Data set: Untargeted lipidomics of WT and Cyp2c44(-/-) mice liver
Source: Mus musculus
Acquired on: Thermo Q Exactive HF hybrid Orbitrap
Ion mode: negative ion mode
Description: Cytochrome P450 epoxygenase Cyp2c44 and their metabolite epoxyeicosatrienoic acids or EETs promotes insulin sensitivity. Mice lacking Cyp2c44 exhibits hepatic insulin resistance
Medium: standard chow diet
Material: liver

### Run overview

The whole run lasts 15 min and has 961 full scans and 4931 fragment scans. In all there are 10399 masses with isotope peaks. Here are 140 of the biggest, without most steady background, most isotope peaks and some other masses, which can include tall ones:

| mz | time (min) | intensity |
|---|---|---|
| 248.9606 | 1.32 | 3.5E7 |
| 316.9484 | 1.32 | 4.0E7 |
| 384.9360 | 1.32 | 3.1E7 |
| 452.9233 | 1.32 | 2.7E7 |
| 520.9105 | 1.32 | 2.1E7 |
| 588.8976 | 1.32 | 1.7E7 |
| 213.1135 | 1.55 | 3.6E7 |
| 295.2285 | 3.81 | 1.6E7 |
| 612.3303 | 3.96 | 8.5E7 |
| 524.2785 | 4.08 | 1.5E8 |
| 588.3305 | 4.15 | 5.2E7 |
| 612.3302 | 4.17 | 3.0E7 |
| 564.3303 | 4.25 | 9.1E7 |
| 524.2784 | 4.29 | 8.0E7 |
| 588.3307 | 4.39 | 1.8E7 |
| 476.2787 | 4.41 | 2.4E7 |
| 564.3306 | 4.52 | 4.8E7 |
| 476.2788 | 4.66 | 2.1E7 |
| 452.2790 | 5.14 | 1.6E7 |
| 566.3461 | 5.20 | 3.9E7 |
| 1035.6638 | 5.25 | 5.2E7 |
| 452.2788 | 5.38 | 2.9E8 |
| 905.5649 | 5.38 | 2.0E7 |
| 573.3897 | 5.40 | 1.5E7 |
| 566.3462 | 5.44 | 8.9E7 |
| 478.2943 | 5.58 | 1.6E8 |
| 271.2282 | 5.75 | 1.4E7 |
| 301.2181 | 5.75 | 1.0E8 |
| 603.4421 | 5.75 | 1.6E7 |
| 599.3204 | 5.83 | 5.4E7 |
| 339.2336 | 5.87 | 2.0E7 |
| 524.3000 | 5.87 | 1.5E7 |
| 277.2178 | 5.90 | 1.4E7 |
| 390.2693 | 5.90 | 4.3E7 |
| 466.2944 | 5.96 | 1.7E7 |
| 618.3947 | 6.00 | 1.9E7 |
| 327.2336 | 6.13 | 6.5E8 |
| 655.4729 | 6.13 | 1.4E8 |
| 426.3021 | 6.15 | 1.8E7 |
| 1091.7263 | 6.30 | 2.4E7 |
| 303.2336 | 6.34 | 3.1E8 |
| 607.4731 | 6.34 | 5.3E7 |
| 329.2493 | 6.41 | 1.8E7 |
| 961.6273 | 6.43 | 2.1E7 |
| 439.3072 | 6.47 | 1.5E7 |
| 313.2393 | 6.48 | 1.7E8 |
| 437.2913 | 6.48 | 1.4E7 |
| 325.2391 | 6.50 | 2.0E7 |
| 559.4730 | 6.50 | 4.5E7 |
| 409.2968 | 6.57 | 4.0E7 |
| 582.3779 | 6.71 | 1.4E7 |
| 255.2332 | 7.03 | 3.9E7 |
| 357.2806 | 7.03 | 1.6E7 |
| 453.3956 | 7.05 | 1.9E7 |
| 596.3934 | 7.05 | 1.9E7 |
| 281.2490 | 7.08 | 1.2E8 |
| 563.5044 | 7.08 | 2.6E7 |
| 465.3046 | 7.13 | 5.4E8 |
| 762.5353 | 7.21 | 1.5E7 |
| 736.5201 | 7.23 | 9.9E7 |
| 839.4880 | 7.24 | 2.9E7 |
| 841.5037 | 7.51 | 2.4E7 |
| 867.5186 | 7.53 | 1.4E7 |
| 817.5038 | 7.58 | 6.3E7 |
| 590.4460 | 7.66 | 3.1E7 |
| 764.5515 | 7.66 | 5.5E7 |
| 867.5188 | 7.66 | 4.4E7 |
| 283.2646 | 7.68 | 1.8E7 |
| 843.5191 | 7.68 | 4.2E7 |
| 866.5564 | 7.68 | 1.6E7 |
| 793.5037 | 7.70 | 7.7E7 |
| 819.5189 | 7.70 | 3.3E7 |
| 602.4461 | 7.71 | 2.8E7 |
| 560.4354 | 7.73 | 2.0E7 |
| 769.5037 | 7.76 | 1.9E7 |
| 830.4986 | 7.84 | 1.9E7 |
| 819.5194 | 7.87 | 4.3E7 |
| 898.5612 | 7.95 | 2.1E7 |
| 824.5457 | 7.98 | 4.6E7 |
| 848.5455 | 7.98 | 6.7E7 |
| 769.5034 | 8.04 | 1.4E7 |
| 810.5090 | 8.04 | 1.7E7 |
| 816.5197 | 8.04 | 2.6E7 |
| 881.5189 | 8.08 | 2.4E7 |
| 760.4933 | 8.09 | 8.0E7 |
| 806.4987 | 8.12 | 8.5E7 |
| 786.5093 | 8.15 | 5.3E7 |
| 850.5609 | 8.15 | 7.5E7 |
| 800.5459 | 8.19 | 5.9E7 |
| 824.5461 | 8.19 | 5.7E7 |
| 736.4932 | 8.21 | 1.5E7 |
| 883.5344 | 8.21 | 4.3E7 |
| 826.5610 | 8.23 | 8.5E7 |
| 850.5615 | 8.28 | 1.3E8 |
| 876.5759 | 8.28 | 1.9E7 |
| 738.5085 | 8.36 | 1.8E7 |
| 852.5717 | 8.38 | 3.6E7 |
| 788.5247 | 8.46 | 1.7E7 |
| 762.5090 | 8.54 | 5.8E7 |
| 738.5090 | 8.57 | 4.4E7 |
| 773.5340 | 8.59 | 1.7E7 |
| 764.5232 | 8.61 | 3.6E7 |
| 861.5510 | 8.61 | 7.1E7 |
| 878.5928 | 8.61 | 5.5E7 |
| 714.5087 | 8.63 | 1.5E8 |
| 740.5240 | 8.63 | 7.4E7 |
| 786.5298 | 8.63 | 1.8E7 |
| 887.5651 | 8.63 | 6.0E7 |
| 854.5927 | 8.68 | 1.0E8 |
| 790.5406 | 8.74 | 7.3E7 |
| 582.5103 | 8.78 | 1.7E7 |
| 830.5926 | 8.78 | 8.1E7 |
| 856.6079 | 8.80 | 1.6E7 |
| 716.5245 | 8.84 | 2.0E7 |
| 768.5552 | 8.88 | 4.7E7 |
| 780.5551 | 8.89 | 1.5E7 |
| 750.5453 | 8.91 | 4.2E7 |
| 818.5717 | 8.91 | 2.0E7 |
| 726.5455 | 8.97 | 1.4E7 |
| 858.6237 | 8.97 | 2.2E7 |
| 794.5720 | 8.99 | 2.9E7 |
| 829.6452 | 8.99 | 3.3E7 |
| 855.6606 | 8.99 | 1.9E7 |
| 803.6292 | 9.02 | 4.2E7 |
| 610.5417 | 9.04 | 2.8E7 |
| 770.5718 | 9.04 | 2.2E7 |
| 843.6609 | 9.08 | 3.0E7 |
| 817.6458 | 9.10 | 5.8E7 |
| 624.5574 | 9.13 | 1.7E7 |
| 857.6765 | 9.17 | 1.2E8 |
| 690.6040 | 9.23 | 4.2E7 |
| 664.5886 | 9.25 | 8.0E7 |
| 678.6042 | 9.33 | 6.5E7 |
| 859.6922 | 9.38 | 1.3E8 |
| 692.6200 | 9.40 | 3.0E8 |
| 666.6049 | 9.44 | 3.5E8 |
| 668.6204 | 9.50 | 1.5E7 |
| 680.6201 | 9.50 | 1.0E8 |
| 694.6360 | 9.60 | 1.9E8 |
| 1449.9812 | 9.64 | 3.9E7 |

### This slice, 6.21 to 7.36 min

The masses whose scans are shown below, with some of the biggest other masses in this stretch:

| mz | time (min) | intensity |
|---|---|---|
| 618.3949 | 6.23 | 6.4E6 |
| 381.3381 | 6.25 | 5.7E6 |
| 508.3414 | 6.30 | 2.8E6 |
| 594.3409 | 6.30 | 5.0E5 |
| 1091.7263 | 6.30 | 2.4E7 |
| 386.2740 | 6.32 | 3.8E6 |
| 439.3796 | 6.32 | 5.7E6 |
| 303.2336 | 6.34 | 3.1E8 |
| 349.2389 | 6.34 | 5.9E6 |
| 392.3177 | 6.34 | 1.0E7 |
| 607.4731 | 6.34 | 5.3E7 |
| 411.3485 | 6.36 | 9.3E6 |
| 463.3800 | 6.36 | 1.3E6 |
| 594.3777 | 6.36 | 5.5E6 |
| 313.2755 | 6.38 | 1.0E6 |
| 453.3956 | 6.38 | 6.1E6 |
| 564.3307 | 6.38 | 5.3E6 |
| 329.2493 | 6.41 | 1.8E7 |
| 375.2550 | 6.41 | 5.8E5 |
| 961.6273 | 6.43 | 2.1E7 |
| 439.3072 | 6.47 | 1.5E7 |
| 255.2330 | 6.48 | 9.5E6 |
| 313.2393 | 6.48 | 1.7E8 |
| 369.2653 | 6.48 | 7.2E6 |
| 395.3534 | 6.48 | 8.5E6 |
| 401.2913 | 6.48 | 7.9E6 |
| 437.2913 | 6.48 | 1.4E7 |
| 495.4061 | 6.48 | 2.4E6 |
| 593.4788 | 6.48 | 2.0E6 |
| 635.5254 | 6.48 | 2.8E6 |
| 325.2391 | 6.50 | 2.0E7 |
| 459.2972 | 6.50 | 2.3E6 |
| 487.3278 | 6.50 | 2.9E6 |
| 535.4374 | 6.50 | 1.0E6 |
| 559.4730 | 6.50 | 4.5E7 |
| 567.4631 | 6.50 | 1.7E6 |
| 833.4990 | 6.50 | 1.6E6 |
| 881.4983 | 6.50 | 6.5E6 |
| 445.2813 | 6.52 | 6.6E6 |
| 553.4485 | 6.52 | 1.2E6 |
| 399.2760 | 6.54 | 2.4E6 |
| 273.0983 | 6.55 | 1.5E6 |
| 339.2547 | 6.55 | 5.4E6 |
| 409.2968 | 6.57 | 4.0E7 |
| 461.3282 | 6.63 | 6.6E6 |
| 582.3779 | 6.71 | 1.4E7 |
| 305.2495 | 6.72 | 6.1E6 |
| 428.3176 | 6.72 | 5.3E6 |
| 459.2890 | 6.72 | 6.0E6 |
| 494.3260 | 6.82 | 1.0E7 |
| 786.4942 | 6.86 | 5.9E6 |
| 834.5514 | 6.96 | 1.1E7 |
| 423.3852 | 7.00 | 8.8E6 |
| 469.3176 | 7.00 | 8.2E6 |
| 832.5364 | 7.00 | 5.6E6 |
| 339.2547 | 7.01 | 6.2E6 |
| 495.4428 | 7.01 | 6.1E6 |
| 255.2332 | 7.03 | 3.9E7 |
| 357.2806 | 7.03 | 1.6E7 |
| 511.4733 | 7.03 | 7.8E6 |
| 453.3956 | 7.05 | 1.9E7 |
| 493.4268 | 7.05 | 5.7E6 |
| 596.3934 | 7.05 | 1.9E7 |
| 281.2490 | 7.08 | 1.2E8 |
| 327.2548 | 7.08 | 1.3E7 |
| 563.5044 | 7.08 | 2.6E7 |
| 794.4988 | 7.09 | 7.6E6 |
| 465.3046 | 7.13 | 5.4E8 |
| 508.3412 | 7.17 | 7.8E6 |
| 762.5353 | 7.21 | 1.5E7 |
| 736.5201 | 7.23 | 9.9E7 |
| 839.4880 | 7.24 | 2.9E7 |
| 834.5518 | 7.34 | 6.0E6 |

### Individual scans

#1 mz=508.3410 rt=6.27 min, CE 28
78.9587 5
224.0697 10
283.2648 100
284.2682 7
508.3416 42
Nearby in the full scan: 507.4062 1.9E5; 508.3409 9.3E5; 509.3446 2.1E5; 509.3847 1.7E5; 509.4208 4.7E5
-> Composition C25H51NO7P-; not identified further. Class: Glycerophospholipids.

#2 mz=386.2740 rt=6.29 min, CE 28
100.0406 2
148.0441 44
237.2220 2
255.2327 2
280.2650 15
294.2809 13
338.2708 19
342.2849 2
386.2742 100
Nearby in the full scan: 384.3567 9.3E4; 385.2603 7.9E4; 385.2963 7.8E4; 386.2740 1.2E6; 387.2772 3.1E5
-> [M-H]- of C21H41NO3S: Met-C16:0, CCCCCCCCCCCCCCCC(=O)NC(CCSC)C(=O)O, or an isomer much like it. Class: Carboxylic acids and derivatives.

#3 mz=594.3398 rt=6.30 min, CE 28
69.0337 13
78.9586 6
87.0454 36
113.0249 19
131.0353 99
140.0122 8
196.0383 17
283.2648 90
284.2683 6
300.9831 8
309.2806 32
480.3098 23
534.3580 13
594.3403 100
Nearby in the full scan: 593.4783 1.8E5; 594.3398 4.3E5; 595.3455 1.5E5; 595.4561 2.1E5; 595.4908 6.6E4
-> Low-mass fragments fit 131.0353 C5H7O4-, 113.0249 C5H5O3-, 87.0454 C4H7O2-. Tentative formulas, best first: C28H53NO10P- 0.43. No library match.

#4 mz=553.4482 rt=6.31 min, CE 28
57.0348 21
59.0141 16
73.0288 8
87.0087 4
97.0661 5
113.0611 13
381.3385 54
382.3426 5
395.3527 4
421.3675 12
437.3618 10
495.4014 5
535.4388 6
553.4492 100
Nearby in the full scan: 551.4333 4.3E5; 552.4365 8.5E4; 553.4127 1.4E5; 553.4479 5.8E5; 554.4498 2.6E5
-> C33H61O6-; most likely C33H62O6 as [M-H]-. No structure assigned.

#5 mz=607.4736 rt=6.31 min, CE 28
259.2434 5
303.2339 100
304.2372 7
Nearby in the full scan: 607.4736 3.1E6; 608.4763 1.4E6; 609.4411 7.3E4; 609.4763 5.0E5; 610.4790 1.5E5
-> Composition C40H63O4-; not identified further. Class: Fatty Acyls.

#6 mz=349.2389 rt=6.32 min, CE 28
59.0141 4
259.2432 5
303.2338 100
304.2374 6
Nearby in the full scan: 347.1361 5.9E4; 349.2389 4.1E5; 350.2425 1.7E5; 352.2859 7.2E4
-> Composition C21H33O4-; not identified further. Class: Fatty Acyls.

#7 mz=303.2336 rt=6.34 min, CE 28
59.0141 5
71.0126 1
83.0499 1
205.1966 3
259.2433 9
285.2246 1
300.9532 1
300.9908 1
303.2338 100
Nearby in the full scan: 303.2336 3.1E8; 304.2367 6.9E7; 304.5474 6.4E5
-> Composition C20H31O2-; not identified further. Class: Fatty Acyls. Possibly formed in the source.

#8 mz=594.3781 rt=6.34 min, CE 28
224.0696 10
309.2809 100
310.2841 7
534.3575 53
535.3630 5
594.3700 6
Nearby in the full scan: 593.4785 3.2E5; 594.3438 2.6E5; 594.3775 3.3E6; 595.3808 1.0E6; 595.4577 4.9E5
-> lysophosphatidylcholine; LPC 20:1; C28H56NO7P; [M+HCOO]-. Double-bond position and branching are not determined.

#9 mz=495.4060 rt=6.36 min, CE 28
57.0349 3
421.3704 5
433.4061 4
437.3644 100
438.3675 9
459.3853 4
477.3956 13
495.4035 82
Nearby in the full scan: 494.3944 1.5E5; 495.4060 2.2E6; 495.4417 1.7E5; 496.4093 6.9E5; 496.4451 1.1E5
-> Composition C30H55O5-; not identified further.

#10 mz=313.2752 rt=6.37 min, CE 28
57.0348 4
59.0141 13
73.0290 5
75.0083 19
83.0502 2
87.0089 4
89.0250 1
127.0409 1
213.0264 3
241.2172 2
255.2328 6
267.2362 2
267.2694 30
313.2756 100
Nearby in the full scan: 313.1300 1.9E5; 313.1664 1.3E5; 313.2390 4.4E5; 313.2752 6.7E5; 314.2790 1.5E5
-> Composition C19H37O3-; not identified further.

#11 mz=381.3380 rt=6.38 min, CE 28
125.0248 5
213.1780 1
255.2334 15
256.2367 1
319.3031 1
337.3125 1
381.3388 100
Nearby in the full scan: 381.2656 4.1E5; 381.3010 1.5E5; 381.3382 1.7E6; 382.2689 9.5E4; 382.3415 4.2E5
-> C24H45O3-; most likely C24H46O3 as [M-H]-. No structure assigned.

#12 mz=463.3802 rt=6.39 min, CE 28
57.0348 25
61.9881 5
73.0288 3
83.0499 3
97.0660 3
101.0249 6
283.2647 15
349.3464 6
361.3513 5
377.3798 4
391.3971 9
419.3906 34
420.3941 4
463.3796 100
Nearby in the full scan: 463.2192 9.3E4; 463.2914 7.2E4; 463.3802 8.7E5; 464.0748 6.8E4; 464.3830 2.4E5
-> Composition C29H51O4-; not identified further.

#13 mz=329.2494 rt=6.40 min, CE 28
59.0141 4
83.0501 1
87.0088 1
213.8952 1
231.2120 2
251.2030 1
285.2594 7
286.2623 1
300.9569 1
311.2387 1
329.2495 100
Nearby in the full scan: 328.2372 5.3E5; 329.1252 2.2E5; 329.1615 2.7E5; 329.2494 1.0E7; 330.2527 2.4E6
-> Composition C22H33O2-; not identified further. Class: Fatty Acyls.

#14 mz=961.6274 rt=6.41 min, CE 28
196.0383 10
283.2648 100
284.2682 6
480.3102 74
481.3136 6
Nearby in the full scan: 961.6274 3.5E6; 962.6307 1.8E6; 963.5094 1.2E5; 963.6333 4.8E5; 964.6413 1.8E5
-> Composition C46H95N2O14P2-; not identified further. Class: Glycerophospholipids.

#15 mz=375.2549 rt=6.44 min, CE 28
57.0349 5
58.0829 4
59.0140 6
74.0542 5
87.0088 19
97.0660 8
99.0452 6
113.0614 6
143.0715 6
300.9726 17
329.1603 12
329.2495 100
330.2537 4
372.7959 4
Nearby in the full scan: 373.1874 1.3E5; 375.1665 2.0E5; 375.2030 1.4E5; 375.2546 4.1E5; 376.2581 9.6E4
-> Composition C23H35O4-; not identified further. Class: Fatty Acyls.

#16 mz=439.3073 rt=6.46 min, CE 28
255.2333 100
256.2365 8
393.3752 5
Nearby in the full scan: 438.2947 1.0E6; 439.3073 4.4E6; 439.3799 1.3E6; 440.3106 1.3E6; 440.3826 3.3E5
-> Ion formula probably C25H43O6-.

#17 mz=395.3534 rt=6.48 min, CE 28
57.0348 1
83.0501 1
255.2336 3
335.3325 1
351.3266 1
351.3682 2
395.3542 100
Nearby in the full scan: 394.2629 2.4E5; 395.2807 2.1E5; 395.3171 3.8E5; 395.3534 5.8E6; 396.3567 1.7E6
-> Composition C25H47O3-; not identified further.

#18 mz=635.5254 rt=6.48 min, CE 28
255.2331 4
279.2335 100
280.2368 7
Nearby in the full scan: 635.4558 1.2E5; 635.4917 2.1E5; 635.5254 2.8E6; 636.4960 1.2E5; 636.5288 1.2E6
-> Level 4: C39H72O6 | [M-H]-.

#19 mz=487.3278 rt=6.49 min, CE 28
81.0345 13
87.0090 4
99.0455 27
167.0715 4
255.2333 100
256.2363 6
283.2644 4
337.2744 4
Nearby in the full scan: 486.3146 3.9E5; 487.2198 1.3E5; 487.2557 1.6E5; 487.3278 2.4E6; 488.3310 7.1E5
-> Ion formula probably C26H47O8-.

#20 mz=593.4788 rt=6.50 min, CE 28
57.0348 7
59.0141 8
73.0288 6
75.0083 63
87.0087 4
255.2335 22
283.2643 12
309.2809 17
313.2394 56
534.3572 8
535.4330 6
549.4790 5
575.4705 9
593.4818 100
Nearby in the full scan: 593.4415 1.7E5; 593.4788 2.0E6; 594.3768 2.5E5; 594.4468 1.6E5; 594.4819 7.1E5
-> C36H65O6- fits the precursor's mass; [M-H]- of C36H66O6. Structure not assigned.

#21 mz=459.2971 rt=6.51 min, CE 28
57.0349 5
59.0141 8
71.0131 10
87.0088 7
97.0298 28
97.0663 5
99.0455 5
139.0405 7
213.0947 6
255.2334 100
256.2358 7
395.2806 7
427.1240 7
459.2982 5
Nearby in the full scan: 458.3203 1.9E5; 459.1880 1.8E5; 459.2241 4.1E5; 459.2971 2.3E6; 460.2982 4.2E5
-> Ion formula probably C24H43O8-.

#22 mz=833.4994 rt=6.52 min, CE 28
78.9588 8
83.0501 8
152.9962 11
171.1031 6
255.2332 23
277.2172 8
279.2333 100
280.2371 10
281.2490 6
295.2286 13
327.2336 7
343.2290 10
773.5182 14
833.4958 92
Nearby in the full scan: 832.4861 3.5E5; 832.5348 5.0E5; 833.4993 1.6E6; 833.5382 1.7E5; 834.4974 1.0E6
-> Ion formula probably C46H74O11P-.

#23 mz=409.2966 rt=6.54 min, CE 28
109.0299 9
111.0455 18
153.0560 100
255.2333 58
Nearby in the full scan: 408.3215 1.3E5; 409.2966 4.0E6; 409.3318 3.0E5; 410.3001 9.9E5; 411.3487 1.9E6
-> Composition C24H41O5-; not identified further. Class: Fatty Acyls.

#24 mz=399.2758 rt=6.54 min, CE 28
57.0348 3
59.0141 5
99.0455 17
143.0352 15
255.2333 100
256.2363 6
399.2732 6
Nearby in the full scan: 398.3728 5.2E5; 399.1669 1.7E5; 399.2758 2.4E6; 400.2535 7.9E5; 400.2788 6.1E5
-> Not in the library, but it fragments like Ascorbyl palmitate (CCCCCCCCCCCCCCCC(=O)OCC(O)C1OC(=O)C(O)=C1O) offset by -13.9793 = +H2 -O. Likely C22H40O6, observed as [M-H]-. Treat the relationship as a lead only.

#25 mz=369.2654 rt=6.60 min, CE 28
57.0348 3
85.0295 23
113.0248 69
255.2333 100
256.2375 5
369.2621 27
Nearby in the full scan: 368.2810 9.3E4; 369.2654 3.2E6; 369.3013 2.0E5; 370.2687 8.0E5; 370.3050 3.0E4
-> Composition C21H37O5-; not identified further. Class: Fatty Acyls.

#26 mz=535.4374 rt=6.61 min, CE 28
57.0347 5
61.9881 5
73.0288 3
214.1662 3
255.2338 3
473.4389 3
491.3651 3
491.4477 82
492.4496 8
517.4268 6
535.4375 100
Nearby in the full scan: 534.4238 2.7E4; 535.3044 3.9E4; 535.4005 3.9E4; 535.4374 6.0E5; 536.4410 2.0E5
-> This mass peaks at the same time as that of scan 4, and together they fit one molecule, C33H62O6, as [M-H]- there and [M-H-H2O]- here. That would make the ion C33H59O5-.
Candidates for C33H60O5 [M-H]-, with the chance of each: CCCCCCCCCCC(O)C1CCC(C(O)CCCCCCCCCCCCC2=CC(C)OC2=O)O1, p=16% | CCCCCCCCCCCCC(O)C1CCC(C(O)CCCCCCCCCCC2=CC(C)OC2=O)O1 (in silico), p=5% | not listed, p=79%

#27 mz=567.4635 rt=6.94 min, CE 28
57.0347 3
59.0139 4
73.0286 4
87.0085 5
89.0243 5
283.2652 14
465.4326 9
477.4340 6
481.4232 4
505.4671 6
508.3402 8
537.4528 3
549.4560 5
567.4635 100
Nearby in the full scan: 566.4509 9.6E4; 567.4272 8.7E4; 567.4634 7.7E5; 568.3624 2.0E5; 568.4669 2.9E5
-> Losses from the precursor: CH2O to 537.4528. Ion formula probably C34H63O6-. A better scan would help confirm this.

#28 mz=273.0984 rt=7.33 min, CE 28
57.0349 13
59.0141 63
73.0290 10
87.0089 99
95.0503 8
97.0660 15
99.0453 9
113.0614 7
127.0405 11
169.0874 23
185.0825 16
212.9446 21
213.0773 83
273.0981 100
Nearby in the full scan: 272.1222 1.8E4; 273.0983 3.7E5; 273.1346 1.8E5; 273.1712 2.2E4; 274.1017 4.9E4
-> Composition C12H17O7-; not identified further.

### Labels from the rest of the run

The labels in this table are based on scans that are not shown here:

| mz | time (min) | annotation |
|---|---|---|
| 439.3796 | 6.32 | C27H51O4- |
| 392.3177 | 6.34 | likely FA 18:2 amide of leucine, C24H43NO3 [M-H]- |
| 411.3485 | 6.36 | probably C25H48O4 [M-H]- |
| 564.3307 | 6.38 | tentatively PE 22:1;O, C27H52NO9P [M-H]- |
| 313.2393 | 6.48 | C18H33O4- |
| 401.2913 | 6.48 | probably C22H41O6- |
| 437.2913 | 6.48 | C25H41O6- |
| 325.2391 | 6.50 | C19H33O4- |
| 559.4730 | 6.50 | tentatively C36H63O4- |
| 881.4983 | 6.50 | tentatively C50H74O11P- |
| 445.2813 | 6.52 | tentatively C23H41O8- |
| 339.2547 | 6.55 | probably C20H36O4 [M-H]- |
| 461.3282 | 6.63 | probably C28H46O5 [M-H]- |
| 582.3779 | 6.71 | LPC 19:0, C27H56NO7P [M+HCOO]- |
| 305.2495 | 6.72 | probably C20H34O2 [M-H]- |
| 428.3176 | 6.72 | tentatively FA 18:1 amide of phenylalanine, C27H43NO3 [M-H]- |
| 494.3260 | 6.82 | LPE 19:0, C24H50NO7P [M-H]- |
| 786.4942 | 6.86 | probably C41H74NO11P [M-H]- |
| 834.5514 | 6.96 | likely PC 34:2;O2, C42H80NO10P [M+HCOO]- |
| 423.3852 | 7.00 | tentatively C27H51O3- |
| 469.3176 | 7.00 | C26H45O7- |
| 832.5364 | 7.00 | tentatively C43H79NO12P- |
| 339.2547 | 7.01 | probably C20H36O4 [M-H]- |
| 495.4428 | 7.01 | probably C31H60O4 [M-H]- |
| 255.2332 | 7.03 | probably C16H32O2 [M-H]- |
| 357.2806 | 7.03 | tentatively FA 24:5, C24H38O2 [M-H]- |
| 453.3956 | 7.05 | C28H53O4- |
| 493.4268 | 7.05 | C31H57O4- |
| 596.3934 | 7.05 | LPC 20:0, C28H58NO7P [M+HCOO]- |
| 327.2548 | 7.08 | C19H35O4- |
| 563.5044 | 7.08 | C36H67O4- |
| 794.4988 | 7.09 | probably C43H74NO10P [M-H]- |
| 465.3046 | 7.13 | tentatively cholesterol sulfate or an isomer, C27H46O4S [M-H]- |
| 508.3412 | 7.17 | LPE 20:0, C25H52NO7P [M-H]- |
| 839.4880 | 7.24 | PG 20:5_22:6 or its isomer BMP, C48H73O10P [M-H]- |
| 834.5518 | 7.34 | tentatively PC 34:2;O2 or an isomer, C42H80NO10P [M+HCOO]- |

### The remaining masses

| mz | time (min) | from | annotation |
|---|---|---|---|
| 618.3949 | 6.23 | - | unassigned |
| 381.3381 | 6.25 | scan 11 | probably C24H46O3 [M-H]- |
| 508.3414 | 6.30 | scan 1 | C25H51NO7P- |
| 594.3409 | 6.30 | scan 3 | unassigned |
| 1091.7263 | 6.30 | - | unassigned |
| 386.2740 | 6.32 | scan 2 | Met-C16:0 or an isomer, C21H41NO3S [M-H]- |
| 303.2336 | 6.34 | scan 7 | C20H31O2- |
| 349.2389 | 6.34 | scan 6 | C21H33O4- |
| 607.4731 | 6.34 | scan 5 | C40H63O4- |
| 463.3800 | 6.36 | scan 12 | C29H51O4- |
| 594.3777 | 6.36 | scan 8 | LPC 20:1, C28H56NO7P [M+HCOO]- |
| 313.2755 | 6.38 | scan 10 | C19H37O3- |
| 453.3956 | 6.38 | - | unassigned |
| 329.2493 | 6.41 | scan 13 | C22H33O2- |
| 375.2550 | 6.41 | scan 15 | C23H35O4- |
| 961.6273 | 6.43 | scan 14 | C46H95N2O14P2- |
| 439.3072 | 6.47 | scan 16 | tentatively C25H43O6- |
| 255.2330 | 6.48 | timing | probably an in-source fragment of the molecule that gives 439.3072 (tentatively C25H43O6-) |
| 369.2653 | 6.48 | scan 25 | C21H37O5- |
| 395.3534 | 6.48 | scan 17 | C25H47O3- |
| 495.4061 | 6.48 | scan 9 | C30H55O5- |
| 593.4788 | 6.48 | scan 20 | probably C36H66O6 [M-H]- |
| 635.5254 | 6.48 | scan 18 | probably C39H72O6 [M-H]- |
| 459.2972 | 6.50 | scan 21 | tentatively C24H43O8- |
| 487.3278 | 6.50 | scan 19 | tentatively C26H47O8- |
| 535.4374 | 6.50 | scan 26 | probably C33H60O5 [M-H]- |
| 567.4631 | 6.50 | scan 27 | tentatively C34H63O6- |
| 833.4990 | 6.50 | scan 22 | tentatively C46H74O11P- |
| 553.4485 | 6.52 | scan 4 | probably C33H62O6 [M-H]- |
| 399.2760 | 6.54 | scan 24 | probably C22H40O6 [M-H]- |
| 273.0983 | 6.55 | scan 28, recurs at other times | C12H17O7- (perhaps background, or a peak's tail) |
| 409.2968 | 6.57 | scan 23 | C24H41O5- |
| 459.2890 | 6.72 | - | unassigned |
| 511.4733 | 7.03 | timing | probably [2M-H]- of the molecule that gives 255.2332 (C16H32O2) |
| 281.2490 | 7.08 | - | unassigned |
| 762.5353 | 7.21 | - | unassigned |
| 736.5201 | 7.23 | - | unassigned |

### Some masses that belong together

- At 7.03 min, 2 masses probably come from one molecule, C16H32O2: 255.2332 [M-H]- and 511.4733 [2M-H]-.